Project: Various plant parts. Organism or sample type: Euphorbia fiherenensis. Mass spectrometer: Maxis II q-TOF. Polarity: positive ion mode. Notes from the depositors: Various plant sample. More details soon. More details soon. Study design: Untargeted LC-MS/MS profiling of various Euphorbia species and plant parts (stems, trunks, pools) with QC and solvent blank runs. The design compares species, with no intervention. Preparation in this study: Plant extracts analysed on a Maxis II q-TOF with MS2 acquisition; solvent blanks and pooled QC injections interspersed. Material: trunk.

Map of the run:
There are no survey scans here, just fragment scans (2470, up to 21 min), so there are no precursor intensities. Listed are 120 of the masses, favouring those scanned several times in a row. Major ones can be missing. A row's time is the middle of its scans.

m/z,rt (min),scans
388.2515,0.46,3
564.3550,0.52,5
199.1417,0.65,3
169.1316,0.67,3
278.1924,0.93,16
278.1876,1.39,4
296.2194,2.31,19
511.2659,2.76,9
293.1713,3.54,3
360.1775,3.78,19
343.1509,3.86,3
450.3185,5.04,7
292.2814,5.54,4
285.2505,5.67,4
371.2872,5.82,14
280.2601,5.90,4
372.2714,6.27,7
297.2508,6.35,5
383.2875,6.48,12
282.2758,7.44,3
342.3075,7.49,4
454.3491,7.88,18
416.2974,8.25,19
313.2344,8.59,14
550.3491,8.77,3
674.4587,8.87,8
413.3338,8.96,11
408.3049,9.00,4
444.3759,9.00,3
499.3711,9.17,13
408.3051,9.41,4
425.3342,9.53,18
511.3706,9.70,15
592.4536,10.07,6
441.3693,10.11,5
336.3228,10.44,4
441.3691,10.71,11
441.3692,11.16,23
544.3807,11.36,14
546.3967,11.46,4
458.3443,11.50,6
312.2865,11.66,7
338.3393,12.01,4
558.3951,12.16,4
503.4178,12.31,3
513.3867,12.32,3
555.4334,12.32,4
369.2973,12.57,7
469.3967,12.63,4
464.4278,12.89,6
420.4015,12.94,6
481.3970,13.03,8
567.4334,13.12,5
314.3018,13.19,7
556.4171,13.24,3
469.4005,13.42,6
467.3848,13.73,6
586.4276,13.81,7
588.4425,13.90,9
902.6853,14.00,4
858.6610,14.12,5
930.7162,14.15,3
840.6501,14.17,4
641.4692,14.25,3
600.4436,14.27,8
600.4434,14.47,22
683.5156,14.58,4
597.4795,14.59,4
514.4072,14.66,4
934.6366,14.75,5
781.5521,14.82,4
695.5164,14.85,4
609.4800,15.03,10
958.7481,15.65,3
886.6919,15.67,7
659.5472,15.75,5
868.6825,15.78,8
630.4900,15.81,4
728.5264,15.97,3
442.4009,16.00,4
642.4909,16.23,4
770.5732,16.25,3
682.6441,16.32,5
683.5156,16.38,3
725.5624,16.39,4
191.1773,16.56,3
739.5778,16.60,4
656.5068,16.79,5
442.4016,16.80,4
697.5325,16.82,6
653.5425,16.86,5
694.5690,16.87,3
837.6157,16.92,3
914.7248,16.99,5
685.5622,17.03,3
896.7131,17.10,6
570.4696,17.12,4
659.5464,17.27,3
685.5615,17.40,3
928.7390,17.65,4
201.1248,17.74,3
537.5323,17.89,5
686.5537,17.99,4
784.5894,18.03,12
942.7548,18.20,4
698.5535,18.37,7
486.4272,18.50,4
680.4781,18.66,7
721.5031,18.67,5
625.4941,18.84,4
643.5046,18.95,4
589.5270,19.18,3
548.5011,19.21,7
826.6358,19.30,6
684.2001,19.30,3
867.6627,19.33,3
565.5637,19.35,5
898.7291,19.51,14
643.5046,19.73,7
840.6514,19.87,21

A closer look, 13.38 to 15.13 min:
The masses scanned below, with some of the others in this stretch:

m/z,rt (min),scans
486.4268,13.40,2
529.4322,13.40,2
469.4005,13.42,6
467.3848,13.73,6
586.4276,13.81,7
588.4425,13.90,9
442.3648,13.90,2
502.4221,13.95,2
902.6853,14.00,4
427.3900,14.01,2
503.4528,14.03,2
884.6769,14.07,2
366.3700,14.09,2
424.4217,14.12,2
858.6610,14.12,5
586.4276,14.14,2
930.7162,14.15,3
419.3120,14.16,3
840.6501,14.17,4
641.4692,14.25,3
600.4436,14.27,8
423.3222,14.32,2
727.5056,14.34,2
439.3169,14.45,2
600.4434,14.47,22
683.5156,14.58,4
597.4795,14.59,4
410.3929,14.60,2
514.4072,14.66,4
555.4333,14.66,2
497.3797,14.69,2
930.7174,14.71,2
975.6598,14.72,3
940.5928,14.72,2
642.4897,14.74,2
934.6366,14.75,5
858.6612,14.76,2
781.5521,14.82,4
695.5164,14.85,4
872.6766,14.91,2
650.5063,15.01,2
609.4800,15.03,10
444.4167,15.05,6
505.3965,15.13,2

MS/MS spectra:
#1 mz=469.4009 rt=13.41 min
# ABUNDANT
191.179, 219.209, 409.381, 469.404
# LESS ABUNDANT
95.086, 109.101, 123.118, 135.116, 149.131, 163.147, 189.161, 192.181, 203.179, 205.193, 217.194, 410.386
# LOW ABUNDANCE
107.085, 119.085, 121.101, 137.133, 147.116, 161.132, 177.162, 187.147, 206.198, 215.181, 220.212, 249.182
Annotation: The ion is C32H53O2+. Estimated probability 1.00.
Annotated peaks:
- 469.404 C32H53O2+ (precursor)
- 409.381 C30H49+ loss of C2H4O2
- 249.182 C16H25O2+
- 219.209 C16H27+
- 217.194 C16H25+
- 215.181 C16H23+
- 205.193 C15H25+
- 203.179 C15H23+
- 191.179 C14H23+
- 189.161 C14H21+
- 177.162 C13H21+
- 163.147 C12H19+
- 161.132 C12H17+
- 149.131 C11H17+
- 147.116 C11H15+
- 137.133 C10H17+
- 135.116 C10H15+
- 123.118 C9H15+
- 121.101 C9H13+
- 119.085 C9H11+
- 109.101 C8H13+
- 107.085 C8H11+
- 95.086 C7H11+

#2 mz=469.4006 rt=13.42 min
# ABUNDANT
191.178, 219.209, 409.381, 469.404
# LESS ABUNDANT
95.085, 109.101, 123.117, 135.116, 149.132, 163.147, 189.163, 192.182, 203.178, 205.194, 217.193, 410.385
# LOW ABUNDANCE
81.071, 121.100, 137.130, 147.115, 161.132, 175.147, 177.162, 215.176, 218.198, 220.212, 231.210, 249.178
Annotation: The ion is C32H53O2+. Estimated probability 1.00. Likely class: Prenol lipids.
Annotated peaks:
- 469.404 C32H53O2+ (precursor)
- 409.381 C30H49+ loss of C2H4O2
- 231.210 C17H27+
- 219.209 C16H27+
- 217.193 C16H25+
- 205.194 C15H25+
- 203.178 C15H23+
- 191.178 C14H23+
- 189.163 C14H21+
- 177.162 C13H21+
- 175.147 C13H19+
- 163.147 C12H19+
- 161.132 C12H17+
- 149.132 C11H17+
- 147.115 C11H15+
- 135.116 C10H15+
- 123.117 C9H15+
- 121.100 C9H13+
- 109.101 C8H13+
- 95.085 C7H11+

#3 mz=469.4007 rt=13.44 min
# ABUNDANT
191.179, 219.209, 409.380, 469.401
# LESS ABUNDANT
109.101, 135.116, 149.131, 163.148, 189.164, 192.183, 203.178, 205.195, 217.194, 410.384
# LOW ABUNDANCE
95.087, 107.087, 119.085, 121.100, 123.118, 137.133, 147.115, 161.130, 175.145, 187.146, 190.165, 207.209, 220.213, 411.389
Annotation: The ion is C32H53O2+. Estimated probability 1.00. Likely class: Prenol lipids.
Annotated peaks:
- 469.401 C32H53O2+ (precursor)
- 409.380 C30H49+ loss of C2H4O2
- 219.209 C16H27+
- 217.194 C16H25+
- 207.209 C15H27+
- 205.195 C15H25+
- 203.178 C15H23+
- 191.179 C14H23+
- 189.164 C14H21+
- 187.146 C14H19+
- 163.148 C12H19+
- 149.131 C11H17+
- 147.115 C11H15+
- 137.133 C10H17+
- 135.116 C10H15+
- 123.118 C9H15+
- 121.100 C9H13+
- 119.085 C9H11+
- 109.101 C8H13+
- 107.087 C8H11+
- 95.087 C7H11+

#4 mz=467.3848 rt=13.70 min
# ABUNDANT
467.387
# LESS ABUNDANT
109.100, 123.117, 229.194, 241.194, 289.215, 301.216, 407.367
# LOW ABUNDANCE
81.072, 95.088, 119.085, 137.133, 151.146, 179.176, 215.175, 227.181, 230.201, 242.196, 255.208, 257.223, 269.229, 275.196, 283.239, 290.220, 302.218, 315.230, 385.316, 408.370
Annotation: The ion is C32H51O2+. Estimated probability 0.98.
Annotated peaks:
- 467.387 C32H51O2+ (precursor)
- 407.367 C30H47+ loss of C2H4O2
- 315.230 C21H31O2+
- 301.216 C20H29O2+
- 289.215 C19H29O2+
- 283.239 C21H31+
- 257.223 C19H29+
- 255.208 C19H27+
- 241.194 C18H25+
- 229.194 C17H25+
- 227.181 C17H23+
- 151.146 C11H19+
- 137.133 C10H17+
- 123.117 C9H15+
- 119.085 C9H11+
- 109.100 C8H13+

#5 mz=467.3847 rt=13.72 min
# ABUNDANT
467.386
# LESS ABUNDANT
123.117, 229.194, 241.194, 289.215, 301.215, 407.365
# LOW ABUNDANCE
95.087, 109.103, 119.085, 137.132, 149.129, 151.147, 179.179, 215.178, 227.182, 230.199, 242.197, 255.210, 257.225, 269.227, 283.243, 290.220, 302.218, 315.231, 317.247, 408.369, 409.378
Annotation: The ion is C32H51O2+. Estimated probability 0.98.
Annotated peaks:
- 467.386 C32H51O2+ (precursor)
- 409.378 C30H49+ loss of C2H2O2
- 407.365 C30H47+ loss of C2H4O2
- 317.247 C21H33O2+
- 315.231 C21H31O2+
- 301.215 C20H29O2+
- 289.215 C19H29O2+
- 283.243 C21H31+
- 269.227 C20H29+
- 257.225 C19H29+
- 255.210 C19H27+
- 241.194 C18H25+
- 229.194 C17H25+
- 215.178 C16H23+
- 179.179 C13H23+
- 151.147 C11H19+
- 137.132 C10H17+
- 123.117 C9H15+
- 119.085 C9H11+
- 95.087 C7H11+

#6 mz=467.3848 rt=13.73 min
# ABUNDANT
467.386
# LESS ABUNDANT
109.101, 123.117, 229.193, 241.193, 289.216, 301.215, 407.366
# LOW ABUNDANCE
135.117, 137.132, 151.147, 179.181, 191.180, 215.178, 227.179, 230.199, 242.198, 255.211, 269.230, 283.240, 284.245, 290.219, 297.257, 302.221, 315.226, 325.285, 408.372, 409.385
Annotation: The ion is C32H51O2+. Estimated probability 0.98.
Annotated peaks:
- 467.386 C32H51O2+ (precursor)
- 409.385 C30H49+ loss of C2H2O2
- 407.366 C30H47+ loss of C2H4O2
- 325.285 C24H37+
- 301.215 C20H29O2+
- 297.257 C22H33+
- 289.216 C19H29O2+
- 283.240 C21H31+
- 255.211 C19H27+
- 241.193 C18H25+
- 229.193 C17H25+
- 227.179 C17H23+
- 215.178 C16H23+
- 191.180 C14H23+
- 179.181 C13H23+
- 151.147 C11H19+
- 137.132 C10H17+
- 135.117 C10H15+
- 123.117 C9H15+
- 109.101 C8H13+

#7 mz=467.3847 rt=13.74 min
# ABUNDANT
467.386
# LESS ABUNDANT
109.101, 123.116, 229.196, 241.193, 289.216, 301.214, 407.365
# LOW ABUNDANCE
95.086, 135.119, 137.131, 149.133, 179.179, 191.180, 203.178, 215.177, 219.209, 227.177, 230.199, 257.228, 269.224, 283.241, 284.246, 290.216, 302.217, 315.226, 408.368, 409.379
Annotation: The ion is C32H51O2+. Estimated probability 0.98.
Annotated peaks:
- 467.386 C32H51O2+ (precursor)
- 409.379 C30H49+ loss of C2H2O2
- 407.365 C30H47+ loss of C2H4O2
- 301.214 C20H29O2+
- 289.216 C19H29O2+
- 283.241 C21H31+
- 269.224 C20H29+
- 257.228 C19H29+
- 241.193 C18H25+
- 229.196 C17H25+
- 227.177 C17H23+
- 219.209 C16H27+
- 215.177 C16H23+
- 203.178 C15H23+
- 191.180 C14H23+
- 179.179 C13H23+
- 149.133 C11H17+
- 137.131 C10H17+
- 123.116 C9H15+
- 109.101 C8H13+
- 95.086 C7H11+

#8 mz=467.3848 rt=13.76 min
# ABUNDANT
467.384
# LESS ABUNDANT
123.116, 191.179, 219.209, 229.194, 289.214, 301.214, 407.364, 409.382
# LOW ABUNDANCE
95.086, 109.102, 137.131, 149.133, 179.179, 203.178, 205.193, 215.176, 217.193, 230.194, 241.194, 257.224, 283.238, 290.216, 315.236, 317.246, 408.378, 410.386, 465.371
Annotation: The ion is C32H51O2+. Estimated probability 0.98.
Annotated peaks:
- 467.384 C32H51O2+ (precursor)
- 409.382 C30H49+ loss of C2H2O2
- 407.364 C30H47+ loss of C2H4O2
- 317.246 C21H33O2+
- 301.214 C20H29O2+
- 289.214 C19H29O2+
- 283.238 C21H31+
- 257.224 C19H29+
- 241.194 C18H25+
- 229.194 C17H25+
- 219.209 C16H27+
- 217.193 C16H25+
- 205.193 C15H25+
- 203.178 C15H23+
- 191.179 C14H23+
- 179.179 C13H23+
- 149.133 C11H17+
- 137.131 C10H17+
- 123.116 C9H15+
- 109.102 C8H13+
- 95.086 C7H11+

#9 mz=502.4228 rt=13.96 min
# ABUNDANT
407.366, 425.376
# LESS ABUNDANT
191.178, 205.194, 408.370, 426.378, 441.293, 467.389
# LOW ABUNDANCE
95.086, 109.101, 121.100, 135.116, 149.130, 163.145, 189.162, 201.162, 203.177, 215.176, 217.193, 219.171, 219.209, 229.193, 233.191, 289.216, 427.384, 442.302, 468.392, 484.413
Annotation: Likely formula C32H52O3 ([M+NH4]+, ion C32H56NO3+). Estimated probability 0.96.
Annotated peaks:
- 484.413 C32H54NO2+ loss of H2O
- 467.389 C32H51O2+ loss of H2O + NH3
- 425.376 C30H49O+ loss of C2H7NO2
- 407.366 C30H47+
- 289.216 C19H29O2+
- 233.191 C16H25O+
- 229.193 C17H25+
- 219.209 C16H27+
- 217.193 C16H25+
- 205.194 C15H25+
- 203.177 C15H23+
- 201.162 C15H21+
- 191.178 C14H23+
- 189.162 C14H21+
- 135.116 C10H15+
- 109.101 C8H13+
- 95.086 C7H11+

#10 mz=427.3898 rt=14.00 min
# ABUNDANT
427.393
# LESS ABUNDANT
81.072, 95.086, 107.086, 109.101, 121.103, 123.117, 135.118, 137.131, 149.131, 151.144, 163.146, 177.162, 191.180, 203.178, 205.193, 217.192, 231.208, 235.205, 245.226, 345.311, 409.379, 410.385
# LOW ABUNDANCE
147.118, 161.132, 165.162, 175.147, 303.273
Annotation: [M+H]+ of C30H50O. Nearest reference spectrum lanosterol, CC(C)=CCCC(C)C1CCC2(C)C3=C(CCC12C)C1(C)CCC(O)C(C)(C)C1CC3; the fit is partial, so an isomer is as likely. (Lipids and lipid-like molecules / Prenol lipids).
Annotated peaks:
- 427.393 C30H51O+ (precursor)
- 409.379 C30H49+ loss of H2O
- 217.192 C16H25+
- 205.193 C15H25+
- 203.178 C15H23+
- 191.180 C14H23+
- 177.162 C13H21+
- 175.147 C13H19+
- 163.146 C12H19+
- 161.132 C12H17+
- 149.131 C11H17+
- 147.118 C11H15+
- 137.131 C10H17+
- 135.118 C10H15+
- 123.117 C9H15+
- 109.101 C8H13+
- 107.086 C8H11+
- 95.086 C7H11+

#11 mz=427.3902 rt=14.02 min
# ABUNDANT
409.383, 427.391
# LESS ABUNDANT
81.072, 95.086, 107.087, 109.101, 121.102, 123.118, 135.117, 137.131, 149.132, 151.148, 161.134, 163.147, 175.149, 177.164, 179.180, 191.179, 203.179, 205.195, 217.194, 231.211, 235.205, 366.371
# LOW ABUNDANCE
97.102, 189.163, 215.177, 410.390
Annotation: Likely formula C30H50O ([M+H]+, ion C30H51O+). Estimated probability 0.73. Likely class: Prenol lipids.
Annotated peaks:
- 427.391 C30H51O+ (precursor)
- 409.383 C30H49+ loss of H2O
- 235.205 C16H27O+
- 231.211 C17H27+
- 217.194 C16H25+
- 215.177 C16H23+
- 205.195 C15H25+
- 203.179 C15H23+
- 191.179 C14H23+
- 189.163 C14H21+
- 179.180 C13H23+
- 177.164 C13H21+
- 175.149 C13H19+
- 163.147 C12H19+
- 161.134 C12H17+
- 151.148 C11H19+
- 149.132 C11H17+
- 137.131 C10H17+
- 135.117 C10H15+
- 123.118 C9H15+
- 121.102 C9H13+
- 109.101 C8H13+
- 107.087 C8H11+
- 97.102 C7H13+
- 95.086 C7H11+
- 81.072 C6H9+

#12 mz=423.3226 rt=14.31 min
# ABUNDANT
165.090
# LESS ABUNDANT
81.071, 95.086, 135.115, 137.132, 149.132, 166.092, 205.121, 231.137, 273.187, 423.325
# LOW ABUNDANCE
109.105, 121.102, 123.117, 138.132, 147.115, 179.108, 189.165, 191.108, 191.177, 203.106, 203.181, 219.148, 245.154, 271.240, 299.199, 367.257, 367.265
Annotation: The ion is C29H43O2+. Estimated probability 1.00. Likely class: Prenol lipids.
Annotated peaks:
- 367.265 C25H35O2+ loss of C4H8
- 299.199 C20H27O2+
- 273.187 C18H25O2+
- 271.240 C20H31+
- 231.137 C15H19O2+
- 205.121 C13H17O2+
- 203.181 C15H23+
- 191.177 C14H23+
- 191.108 C12H15O2+
- 189.165 C14H21+
- 179.108 C11H15O2+
- 165.090 C10H13O2+
- 149.132 C11H17+
- 147.115 C11H15+
- 137.132 C10H17+
- 135.115 C10H15+
- 123.117 C9H15+
- 121.102 C9H13+
- 95.086 C7H11+
- 81.071 C6H9+

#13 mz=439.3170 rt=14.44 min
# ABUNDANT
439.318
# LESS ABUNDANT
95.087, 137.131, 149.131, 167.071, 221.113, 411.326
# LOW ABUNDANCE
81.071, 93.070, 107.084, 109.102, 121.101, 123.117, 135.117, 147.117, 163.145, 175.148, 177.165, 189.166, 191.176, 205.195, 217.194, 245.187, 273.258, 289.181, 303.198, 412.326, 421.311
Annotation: The ion is C29H43O3+. Estimated probability 1.00.
Annotated peaks:
- 439.318 C29H43O3+ (precursor)
- 421.311 C29H41O2+ loss of H2O
- 411.326 C28H43O2+ loss of CO
- 303.198 C19H27O3+
- 289.181 C18H25O3+
- 273.258 C20H33+
- 217.194 C16H25+
- 205.195 C15H25+
- 177.165 C13H21+
- 175.148 C13H19+
- 167.071 C9H11O3+
- 149.131 C11H17+
- 147.117 C11H15+
- 137.131 C10H17+
- 135.117 C10H15+
- 123.117 C9H15+
- 121.101 C9H13+
- 109.102 C8H13+
- 107.084 C8H11+
- 95.087 C7H11+
- 93.070 C7H9+
- 81.071 C6H9+
Ranked candidates for C29H42O3 [M+H]+:
- CC(C)=CCCC(C)=CCCC(C)=CCCC1(C)CCc2c(C=O)c(O)c(C)c(C)c2O1, p=17%
- CC(C)=CCCC(C)=CCCC(C)=CCCC1(C)CCc2c(C)c(OC=O)cc(C)c2O1, p=3%
- CC(C)=CCCC(C)=CCCC(C)=CCCC1(C)CCc2c(C)c(O)c(C=O)c(C)c2O1, p=3%
- not listed, p=77%

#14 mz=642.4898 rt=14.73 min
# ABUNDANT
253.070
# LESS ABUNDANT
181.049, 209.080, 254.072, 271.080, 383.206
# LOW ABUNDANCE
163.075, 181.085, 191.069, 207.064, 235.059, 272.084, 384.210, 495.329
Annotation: Likely formula C36H64O8 ([M+NH4]+, ion C36H68NO8+). Estimated probability 0.95.
Annotated peaks:
- 271.080 C12H15O7+
- 253.070 C12H13O6+
- 235.059 C12H11O5+
- 209.080 C11H13O4+
- 207.064 C11H11O4+
- 181.049 C9H9O4+
- 163.075 C10H11O2+

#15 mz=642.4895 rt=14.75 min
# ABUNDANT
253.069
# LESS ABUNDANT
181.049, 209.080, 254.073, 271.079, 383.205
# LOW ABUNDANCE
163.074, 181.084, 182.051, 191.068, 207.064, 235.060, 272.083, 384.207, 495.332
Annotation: Likely formula C36H64O8 ([M+NH4]+, ion C36H68NO8+). Estimated probability 0.95.
Annotated peaks:
- 271.079 C12H15O7+
- 253.069 C12H13O6+
- 235.060 C12H11O5+
- 209.080 C11H13O4+
- 207.064 C11H11O4+
- 181.049 C9H9O4+
- 163.074 C10H11O2+

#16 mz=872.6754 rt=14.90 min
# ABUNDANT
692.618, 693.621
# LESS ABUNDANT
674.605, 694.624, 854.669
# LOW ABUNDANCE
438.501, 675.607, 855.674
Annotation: Lipid HexCer 43:2;O5 (C49H93NO11, [M+H]+); chains and positions are not fixed. Estimated probability 0.91.
Annotated peaks:
- 854.669 C49H92NO10+ loss of H2O
- 692.618 C43H82NO5+
- 674.605 C43H80NO4+

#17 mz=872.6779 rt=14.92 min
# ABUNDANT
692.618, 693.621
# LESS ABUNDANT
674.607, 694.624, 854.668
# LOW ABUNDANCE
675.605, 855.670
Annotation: Lipid HexCer 43:2;O5 (C49H93NO11, [M+H]+); chains and positions are not fixed. Estimated probability 0.91.
Annotated peaks:
- 854.668 C49H92NO10+ loss of H2O
- 693.621 C47H81O3+
- 692.618 C43H82NO5+
- 674.607 C43H80NO4+

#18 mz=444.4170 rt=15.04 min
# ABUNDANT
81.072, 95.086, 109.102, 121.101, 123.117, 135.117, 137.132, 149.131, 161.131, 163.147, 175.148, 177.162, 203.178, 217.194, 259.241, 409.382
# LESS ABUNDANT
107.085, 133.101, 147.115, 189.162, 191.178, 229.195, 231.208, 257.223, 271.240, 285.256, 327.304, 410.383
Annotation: Likely formula C30H50O ([M+NH4]+, ion C30H54NO+). Estimated probability 0.95.
Annotated peaks:
- 409.382 C30H49+ loss of H2O + NH3
- 327.304 C24H39+
- 285.256 C21H33+
- 271.240 C20H31+
- 259.241 C19H31+
- 257.223 C19H29+
- 231.208 C17H27+
- 229.195 C17H25+
- 217.194 C16H25+
- 203.178 C15H23+
- 191.178 C14H23+
- 189.162 C14H21+
- 177.162 C13H21+
- 175.148 C13H19+
- 163.147 C12H19+
- 161.131 C12H17+
- 149.131 C11H17+
- 147.115 C11H15+
- 137.132 C10H17+
- 135.117 C10H15+
- 133.101 C10H13+
- 123.117 C9H15+
- 121.101 C9H13+
- 109.102 C8H13+
- 107.085 C8H11+
- 95.086 C7H11+
Ranked candidates:
- 2,3-Oxidosqualene, CC(C)=CCCC(C)=CCCC(C)=CCCC=C(C)CCC=C(C)CCC1OC1(C)C as [M+NH4]+, p=18%
- C=CC(C)(O)CCC=C(C)CCC=C(C)CCC=C(C)CCC=C(C)CCC=C(C)C as [M+NH4]+, p=4%
- 12-hydroxysqualene, CC(C)=CCCC(C)=CCCC(C)=CCC(O)C=C(C)CCC=C(C)CCC=C(C)C as [M+NH4]+, p=3%
- CC(C)=CCCC(C)(O)C1CCC2(C)C1CCC1C3(C)CCC(N)C(C)(C)C3CCC12C as [M+H]+, p=3%
- not listed, p=72%

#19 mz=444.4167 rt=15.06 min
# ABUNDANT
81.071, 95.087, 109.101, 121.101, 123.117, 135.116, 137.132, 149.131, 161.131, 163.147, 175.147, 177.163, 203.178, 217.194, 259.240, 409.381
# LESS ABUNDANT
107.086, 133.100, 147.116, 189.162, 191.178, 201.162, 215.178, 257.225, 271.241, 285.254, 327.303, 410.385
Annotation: Likely formula C30H50O ([M+NH4]+, ion C30H54NO+). Estimated probability 0.95.
Annotated peaks:
- 409.381 C30H49+ loss of H2O + NH3
- 327.303 C24H39+
- 285.254 C21H33+
- 271.241 C20H31+
- 259.240 C19H31+
- 257.225 C19H29+
- 217.194 C16H25+
- 215.178 C16H23+
- 203.178 C15H23+
- 201.162 C15H21+
- 191.178 C14H23+
- 189.162 C14H21+
- 177.163 C13H21+
- 175.147 C13H19+
- 163.147 C12H19+
- 161.131 C12H17+
- 149.131 C11H17+
- 147.116 C11H15+
- 137.132 C10H17+
- 135.116 C10H15+
- 133.100 C10H13+
- 123.117 C9H15+
- 121.101 C9H13+
- 109.101 C8H13+
- 107.086 C8H11+
- 95.087 C7H11+
- 81.071 C6H9+
Ranked candidates:
- 2,3-Oxidosqualene, CC(C)=CCCC(C)=CCCC(C)=CCCC=C(C)CCC=C(C)CCC1OC1(C)C as [M+NH4]+, p=18%
- C=CC(C)(O)CCC=C(C)CCC=C(C)CCC=C(C)CCC=C(C)CCC=C(C)C as [M+NH4]+, p=4%
- 12-hydroxysqualene, CC(C)=CCCC(C)=CCCC(C)=CCC(O)C=C(C)CCC=C(C)CCC=C(C)C as [M+NH4]+, p=3%
- CC(C)=CCCC(C)(O)C1CCC2(C)C1CCC1C3(C)CCC(N)C(C)(C)C3CCC12C as [M+H]+, p=3%
- not listed, p=72%

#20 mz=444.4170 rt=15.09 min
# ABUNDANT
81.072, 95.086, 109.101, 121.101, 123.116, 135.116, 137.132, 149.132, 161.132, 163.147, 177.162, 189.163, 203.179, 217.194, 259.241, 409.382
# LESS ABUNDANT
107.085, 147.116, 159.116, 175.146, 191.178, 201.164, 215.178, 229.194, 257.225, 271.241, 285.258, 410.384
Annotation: Likely formula C30H50O ([M+NH4]+, ion C30H54NO+). Estimated probability 0.95.
Annotated peaks:
- 409.382 C30H49+ loss of H2O + NH3
- 285.258 C21H33+
- 271.241 C20H31+
- 259.241 C19H31+
- 257.225 C19H29+
- 229.194 C17H25+
- 217.194 C16H25+
- 215.178 C16H23+
- 203.179 C15H23+
- 201.164 C15H21+
- 191.178 C14H23+
- 189.163 C14H21+
- 177.162 C13H21+
- 175.146 C13H19+
- 163.147 C12H19+
- 161.132 C12H17+
- 159.116 C12H15+
- 149.132 C11H17+
- 147.116 C11H15+
- 137.132 C10H17+
- 135.116 C10H15+
- 123.116 C9H15+
- 121.101 C9H13+
- 109.101 C8H13+
- 107.085 C8H11+
- 95.086 C7H11+
Ranked candidates:
- 2,3-Oxidosqualene, CC(C)=CCCC(C)=CCCC(C)=CCCC=C(C)CCC=C(C)CCC1OC1(C)C as [M+NH4]+, p=18%
- C=CC(C)(O)CCC=C(C)CCC=C(C)CCC=C(C)CCC=C(C)CCC=C(C)C as [M+NH4]+, p=4%
- 12-hydroxysqualene, CC(C)=CCCC(C)=CCCC(C)=CCC(O)C=C(C)CCC=C(C)CCC=C(C)C as [M+NH4]+, p=3%
- CC(C)=CCCC(C)(O)C1CCC2(C)C1CCC1C3(C)CCC(N)C(C)(C)C3CCC12C as [M+H]+, p=3%
- not listed, p=72%

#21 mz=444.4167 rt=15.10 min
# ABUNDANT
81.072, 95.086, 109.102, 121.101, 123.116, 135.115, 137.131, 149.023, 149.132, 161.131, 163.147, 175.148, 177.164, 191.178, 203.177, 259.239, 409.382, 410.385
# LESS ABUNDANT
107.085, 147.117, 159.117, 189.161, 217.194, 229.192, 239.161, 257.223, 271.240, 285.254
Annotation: Likely formula C30H50O ([M+NH4]+, ion C30H54NO+). Estimated probability 0.95.
Annotated peaks:
- 409.382 C30H49+ loss of H2O + NH3
- 285.254 C21H33+
- 271.240 C20H31+
- 259.239 C19H31+
- 257.223 C19H29+
- 229.192 C17H25+
- 217.194 C16H25+
- 203.177 C15H23+
- 191.178 C14H23+
- 177.164 C13H21+
- 175.148 C13H19+
- 163.147 C12H19+
- 161.131 C12H17+
- 159.117 C12H15+
- 149.132 C11H17+
- 147.117 C11H15+
- 137.131 C10H17+
- 135.115 C10H15+
- 123.116 C9H15+
- 121.101 C9H13+
- 109.102 C8H13+
- 107.085 C8H11+
- 95.086 C7H11+
Ranked candidates:
- 2,3-Oxidosqualene, CC(C)=CCCC(C)=CCCC(C)=CCCC=C(C)CCC=C(C)CCC1OC1(C)C as [M+NH4]+, p=18%
- C=CC(C)(O)CCC=C(C)CCC=C(C)CCC=C(C)CCC=C(C)CCC=C(C)C as [M+NH4]+, p=4%
- 12-hydroxysqualene, CC(C)=CCCC(C)=CCCC(C)=CCC(O)C=C(C)CCC=C(C)CCC=C(C)C as [M+NH4]+, p=3%
- CC(C)=CCCC(C)(O)C1CCC2(C)C1CCC1C3(C)CCC(N)C(C)(C)C3CCC12C as [M+H]+, p=3%
- not listed, p=72%

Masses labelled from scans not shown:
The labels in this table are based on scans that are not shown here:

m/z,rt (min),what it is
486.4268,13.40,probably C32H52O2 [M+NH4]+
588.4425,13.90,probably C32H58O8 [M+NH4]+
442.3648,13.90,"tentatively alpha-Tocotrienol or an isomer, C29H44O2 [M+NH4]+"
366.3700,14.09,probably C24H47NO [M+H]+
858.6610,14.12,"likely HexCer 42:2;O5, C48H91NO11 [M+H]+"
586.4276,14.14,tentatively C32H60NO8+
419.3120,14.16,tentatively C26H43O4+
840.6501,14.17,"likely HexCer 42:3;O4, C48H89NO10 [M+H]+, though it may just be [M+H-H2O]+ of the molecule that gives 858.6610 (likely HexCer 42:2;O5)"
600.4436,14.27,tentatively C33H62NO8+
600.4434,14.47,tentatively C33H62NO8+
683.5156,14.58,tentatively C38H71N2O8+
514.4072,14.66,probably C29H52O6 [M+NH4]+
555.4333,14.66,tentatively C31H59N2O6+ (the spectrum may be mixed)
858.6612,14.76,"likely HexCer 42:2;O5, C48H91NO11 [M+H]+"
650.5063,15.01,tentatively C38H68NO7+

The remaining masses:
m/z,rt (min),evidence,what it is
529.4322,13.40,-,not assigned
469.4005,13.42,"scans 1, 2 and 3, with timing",probably [M+H]+ of the molecule that gives 486.4268 (C32H52O2)
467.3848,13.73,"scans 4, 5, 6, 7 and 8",C32H51O2+
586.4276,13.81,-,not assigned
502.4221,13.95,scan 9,probably C32H52O3 [M+NH4]+
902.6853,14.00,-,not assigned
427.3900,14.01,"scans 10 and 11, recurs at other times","tentatively lanosterol or an isomer, C30H50O [M+H]+ (perhaps background, or a peak's tail)"
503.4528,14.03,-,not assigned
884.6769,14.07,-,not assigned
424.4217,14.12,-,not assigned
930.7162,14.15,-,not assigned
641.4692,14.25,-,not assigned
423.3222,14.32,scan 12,C29H43O2+
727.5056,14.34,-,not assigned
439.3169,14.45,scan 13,C29H43O3+
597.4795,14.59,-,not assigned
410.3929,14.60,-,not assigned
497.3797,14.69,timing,probably [M+H]+ of the molecule that gives 514.4072 (C29H52O6)
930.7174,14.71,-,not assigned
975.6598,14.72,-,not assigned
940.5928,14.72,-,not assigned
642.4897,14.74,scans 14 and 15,probably C36H64O8 [M+NH4]+
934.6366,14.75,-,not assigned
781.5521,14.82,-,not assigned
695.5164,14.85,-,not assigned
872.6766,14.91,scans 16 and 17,"HexCer 43:2;O5, C49H93NO11 [M+H]+"
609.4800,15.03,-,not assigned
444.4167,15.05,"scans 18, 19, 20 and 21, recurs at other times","probably C30H50O [M+NH4]+ (perhaps background, or a peak's tail)"
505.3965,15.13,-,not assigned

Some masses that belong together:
- At 13.40 min, 2 masses probably come from one molecule, C32H52O2: 486.4268 [M+NH4]+ and 469.4005 [M+H]+.
- At 14.66 min, 2 masses probably come from one molecule, C29H52O6: 514.4072 [M+NH4]+ and 497.3797 [M+H]+.